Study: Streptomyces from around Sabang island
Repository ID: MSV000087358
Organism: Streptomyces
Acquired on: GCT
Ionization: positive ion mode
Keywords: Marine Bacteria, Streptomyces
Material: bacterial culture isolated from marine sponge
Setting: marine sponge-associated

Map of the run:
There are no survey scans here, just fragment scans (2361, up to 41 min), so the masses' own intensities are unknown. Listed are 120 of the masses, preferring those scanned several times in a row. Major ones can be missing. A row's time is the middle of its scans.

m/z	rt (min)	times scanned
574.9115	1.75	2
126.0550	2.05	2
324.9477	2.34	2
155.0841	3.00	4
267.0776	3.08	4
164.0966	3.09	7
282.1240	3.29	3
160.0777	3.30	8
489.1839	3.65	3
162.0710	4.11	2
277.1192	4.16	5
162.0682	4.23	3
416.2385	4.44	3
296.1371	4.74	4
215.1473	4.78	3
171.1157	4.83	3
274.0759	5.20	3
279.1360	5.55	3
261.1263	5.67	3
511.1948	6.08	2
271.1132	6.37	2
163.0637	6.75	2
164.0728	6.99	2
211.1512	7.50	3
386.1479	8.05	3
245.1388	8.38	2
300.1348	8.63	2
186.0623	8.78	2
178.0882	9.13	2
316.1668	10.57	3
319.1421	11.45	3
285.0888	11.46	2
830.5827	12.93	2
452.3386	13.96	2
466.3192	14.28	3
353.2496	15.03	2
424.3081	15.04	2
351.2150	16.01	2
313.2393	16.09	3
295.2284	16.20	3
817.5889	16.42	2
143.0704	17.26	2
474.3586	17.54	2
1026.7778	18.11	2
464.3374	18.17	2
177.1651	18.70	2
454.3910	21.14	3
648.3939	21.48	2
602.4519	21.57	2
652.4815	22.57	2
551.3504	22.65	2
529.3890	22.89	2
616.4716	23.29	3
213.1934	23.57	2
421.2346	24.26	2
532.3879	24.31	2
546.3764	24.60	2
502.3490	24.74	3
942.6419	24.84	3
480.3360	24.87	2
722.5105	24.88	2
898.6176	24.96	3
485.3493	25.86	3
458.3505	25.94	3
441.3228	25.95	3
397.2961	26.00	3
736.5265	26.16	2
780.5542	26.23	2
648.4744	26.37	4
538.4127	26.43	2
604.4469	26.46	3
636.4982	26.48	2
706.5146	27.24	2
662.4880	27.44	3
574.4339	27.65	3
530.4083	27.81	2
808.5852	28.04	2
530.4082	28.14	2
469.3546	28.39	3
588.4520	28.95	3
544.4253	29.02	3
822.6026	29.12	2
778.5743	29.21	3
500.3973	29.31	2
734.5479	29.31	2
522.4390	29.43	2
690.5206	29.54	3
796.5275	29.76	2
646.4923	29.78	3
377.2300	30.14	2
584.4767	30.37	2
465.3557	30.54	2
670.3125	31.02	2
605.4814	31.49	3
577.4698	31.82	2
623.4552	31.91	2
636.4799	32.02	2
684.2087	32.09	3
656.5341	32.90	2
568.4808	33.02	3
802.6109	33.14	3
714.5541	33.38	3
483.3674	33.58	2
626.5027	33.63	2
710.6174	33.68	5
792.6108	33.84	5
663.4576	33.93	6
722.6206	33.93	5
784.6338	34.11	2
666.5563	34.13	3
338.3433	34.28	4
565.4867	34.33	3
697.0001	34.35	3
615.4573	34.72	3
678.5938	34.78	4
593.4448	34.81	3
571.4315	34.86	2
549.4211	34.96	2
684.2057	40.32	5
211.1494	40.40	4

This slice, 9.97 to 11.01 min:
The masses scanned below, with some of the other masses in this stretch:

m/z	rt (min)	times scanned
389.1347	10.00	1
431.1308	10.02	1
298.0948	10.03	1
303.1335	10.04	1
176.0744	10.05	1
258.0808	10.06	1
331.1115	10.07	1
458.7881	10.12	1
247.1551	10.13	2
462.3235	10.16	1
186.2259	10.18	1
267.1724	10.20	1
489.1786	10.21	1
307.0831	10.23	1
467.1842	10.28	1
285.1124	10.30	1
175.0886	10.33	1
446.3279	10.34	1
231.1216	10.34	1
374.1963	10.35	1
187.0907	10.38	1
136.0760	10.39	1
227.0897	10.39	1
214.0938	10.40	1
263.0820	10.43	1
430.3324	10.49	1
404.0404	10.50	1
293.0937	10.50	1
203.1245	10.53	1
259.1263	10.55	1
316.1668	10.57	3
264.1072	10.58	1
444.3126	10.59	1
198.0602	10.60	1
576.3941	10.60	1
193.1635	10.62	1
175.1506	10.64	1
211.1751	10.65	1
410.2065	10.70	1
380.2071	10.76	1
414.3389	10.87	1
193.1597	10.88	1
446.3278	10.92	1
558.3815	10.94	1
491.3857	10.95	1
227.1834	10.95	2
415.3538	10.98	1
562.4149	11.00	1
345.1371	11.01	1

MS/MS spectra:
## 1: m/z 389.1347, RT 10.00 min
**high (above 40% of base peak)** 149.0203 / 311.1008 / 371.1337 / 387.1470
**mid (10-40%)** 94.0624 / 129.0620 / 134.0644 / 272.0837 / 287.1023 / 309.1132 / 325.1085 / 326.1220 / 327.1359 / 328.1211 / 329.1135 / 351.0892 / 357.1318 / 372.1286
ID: Precursor loses C2H4O2 to 329.1135. No confident formula. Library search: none.

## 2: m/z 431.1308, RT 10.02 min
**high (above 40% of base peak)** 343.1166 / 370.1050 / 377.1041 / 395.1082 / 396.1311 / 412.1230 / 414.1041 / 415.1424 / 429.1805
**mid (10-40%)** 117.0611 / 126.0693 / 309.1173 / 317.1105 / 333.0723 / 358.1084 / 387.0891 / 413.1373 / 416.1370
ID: Precursor loses NH3 to 414.1041, 2 H2O to 395.1082. No confident formula. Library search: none.

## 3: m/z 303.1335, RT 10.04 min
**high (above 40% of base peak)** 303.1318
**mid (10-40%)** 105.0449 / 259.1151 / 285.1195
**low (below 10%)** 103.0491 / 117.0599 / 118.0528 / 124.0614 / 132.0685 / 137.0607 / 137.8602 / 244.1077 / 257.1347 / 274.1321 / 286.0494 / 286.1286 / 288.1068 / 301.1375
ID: By mass alone: 105.0449 C6H5N2+. No confident formula. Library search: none.

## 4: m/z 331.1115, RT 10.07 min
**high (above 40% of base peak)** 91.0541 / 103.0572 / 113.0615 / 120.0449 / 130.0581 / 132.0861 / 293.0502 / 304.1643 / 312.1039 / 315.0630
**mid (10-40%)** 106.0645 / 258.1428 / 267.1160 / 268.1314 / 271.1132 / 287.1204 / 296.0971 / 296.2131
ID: Precursor loses CO2 to 287.1204. By mass alone: 91.0541 C7H7+. No confident formula. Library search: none.

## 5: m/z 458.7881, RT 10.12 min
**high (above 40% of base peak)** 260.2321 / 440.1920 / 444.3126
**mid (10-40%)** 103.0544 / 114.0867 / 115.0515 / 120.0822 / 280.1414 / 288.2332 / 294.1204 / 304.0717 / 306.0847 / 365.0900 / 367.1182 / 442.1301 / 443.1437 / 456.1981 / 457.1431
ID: By mass alone: 120.0822 C8H10N+, 103.0544 C8H7+. No confident formula. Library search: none.

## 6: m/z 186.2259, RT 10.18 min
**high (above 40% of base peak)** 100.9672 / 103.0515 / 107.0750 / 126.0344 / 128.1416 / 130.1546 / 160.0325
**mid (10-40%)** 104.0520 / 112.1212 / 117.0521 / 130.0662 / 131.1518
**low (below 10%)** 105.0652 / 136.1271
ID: No confident formula. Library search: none.

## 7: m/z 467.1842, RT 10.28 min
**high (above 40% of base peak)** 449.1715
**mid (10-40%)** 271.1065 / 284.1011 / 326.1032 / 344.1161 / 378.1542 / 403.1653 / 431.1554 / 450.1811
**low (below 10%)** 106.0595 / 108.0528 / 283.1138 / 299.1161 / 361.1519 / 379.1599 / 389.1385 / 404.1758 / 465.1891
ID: Precursor loses H2O to 449.1715, CH2O2 + H2O to 403.1653. No confident formula. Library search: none.

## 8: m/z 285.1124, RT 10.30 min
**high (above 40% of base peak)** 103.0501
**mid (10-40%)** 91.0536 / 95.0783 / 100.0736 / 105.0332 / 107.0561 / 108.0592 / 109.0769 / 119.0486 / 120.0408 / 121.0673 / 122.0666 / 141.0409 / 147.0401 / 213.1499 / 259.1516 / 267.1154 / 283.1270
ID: By mass alone: 109.0769 C6H9N2+, 103.0501 C3H7N2O2+. No confident formula. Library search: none.

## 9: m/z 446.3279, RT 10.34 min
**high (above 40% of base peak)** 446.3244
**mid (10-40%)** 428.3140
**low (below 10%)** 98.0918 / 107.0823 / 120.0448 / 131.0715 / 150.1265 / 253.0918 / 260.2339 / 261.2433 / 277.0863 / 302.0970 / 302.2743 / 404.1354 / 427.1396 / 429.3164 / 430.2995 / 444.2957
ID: Tentative composition C27H44NO4+.

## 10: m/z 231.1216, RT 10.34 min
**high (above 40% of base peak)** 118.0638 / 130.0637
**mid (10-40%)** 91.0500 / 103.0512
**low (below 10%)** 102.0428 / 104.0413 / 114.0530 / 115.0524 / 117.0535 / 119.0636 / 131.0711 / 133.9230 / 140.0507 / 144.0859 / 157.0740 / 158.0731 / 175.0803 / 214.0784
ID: Tentative composition C10H16N4NaO+.
Peak assignments:
118.0638 = C6H9NNa+
130.0637 = C7H9NNa+

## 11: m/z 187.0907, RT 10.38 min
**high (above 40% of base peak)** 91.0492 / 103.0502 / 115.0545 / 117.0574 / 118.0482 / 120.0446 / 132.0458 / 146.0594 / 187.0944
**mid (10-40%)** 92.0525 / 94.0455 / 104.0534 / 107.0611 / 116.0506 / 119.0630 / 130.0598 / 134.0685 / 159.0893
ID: No confident formula. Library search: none.

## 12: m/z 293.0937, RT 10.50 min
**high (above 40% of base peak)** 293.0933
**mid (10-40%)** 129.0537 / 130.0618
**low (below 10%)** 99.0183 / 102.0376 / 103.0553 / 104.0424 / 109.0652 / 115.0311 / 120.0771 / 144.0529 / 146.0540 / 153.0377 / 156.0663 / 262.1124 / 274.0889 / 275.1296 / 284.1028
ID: Tentative composition C17H13N2O3+.

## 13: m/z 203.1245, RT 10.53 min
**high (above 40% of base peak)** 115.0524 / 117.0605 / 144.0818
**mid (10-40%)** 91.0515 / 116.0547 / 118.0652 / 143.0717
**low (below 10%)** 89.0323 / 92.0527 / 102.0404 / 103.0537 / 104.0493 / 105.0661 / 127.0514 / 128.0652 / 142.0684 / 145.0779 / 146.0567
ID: No confident formula. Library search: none.

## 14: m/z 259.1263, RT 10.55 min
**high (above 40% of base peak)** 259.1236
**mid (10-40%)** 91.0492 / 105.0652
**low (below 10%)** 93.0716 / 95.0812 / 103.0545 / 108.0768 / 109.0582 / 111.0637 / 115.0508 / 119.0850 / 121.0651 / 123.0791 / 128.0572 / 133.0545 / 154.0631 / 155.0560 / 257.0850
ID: By mass alone: 105.0652 C3H9N2O2+, 103.0545 C8H7+. No confident formula. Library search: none.

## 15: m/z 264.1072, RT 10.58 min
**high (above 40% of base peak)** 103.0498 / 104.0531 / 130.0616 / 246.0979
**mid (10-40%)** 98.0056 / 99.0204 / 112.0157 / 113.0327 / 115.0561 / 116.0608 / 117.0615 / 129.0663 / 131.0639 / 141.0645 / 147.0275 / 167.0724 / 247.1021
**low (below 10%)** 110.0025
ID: By mass alone: 103.0498 C3H7N2O2+. No confident formula. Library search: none.

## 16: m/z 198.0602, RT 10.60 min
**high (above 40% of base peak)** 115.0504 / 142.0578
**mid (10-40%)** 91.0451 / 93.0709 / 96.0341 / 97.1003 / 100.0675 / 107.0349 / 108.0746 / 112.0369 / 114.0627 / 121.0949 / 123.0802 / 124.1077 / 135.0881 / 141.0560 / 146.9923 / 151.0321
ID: By mass alone: 93.0709 C7H9+. No confident formula. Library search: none.

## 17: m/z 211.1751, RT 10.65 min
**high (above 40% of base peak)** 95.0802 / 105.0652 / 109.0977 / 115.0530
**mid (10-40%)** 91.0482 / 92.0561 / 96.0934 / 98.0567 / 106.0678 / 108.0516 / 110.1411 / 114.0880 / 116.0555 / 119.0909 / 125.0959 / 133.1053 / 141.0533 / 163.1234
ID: No confident formula. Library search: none.

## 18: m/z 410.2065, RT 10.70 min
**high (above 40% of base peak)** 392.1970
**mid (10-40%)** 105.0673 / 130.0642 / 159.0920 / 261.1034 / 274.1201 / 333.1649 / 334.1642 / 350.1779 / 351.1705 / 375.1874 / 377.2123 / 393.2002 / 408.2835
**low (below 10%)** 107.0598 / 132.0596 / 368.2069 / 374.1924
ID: Precursor loses H2O to 392.1970. By mass alone: 159.0920 C10H11N2+. No confident formula. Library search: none.

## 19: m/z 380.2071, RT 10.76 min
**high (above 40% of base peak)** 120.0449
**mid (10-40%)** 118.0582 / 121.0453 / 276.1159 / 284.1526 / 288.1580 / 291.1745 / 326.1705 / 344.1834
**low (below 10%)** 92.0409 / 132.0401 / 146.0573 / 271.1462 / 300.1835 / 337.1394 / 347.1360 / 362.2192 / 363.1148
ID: Tentative composition C20H30NO6+.
Peak assignments:
120.0449 = C7H6NO+
276.1159 = C19H16O2+•
300.1835 = C15H26NO5+ loss of C5H4O

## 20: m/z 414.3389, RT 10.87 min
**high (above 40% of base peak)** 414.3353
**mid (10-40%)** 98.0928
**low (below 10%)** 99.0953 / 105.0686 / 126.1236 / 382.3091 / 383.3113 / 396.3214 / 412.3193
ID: Likely formula C27H43NO2 ([M+H]+, ion C27H44NO2+).

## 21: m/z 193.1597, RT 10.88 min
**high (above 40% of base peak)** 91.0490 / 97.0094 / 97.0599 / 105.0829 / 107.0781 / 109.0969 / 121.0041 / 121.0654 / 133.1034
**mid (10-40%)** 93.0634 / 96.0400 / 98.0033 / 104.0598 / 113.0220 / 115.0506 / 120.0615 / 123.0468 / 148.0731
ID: Likely formula C13H20O ([M+H]+, ion C13H21O+). Much of the strong signal is not assigned to this ion.

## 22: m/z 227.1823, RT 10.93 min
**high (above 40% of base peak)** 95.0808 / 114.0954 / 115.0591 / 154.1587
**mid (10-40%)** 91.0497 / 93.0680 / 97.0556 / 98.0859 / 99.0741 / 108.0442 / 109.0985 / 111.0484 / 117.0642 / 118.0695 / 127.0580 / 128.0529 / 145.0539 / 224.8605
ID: The ion at 114.0954 would be the monomer if this is a proton-bound dimer. No confident formula. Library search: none.

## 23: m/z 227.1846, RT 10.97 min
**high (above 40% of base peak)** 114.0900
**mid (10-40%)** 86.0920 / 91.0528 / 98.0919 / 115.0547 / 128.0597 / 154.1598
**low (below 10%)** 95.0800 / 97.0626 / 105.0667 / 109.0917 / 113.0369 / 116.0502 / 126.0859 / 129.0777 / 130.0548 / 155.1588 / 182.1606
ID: No confident formula. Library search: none.

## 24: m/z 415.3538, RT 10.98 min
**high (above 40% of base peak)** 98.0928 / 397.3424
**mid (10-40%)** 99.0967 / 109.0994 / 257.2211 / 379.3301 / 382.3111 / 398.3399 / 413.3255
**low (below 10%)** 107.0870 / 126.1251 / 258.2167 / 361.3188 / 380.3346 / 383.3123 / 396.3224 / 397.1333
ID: Precursor loses H2O to 397.3424, 2 H2O to 379.3301. By mass alone: 107.0870 C8H11+. No confident formula. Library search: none.

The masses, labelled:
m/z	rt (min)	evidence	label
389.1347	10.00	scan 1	unknown
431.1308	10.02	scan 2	unknown
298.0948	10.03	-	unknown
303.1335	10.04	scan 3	unknown
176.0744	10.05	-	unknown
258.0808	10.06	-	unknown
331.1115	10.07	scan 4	unknown
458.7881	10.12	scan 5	unknown
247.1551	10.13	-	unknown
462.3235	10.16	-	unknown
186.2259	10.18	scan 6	unknown
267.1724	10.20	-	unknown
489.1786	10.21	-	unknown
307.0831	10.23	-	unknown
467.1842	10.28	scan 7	unknown
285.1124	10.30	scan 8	unknown
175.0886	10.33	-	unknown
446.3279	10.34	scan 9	tentatively C27H44NO4+
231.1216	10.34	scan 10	tentatively C10H16N4NaO+
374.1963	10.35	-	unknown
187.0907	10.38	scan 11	unknown
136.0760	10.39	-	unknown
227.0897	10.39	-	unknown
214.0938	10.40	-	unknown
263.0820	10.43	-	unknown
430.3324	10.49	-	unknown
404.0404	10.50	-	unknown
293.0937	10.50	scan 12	tentatively C17H13N2O3+
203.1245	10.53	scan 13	unknown
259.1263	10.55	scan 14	unknown
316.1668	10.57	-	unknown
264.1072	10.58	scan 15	unknown
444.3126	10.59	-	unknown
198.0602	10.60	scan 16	unknown
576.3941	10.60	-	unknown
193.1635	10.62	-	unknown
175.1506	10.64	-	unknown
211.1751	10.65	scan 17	unknown
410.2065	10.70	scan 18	unknown
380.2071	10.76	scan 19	tentatively C20H30NO6+
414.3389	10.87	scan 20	probably C27H43NO2 [M+H]+
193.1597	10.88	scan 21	probably C13H20O [M+H]+ (the spectrum may be mixed)
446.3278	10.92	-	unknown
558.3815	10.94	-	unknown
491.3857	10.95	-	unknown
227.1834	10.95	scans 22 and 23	unknown
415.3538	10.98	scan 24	unknown
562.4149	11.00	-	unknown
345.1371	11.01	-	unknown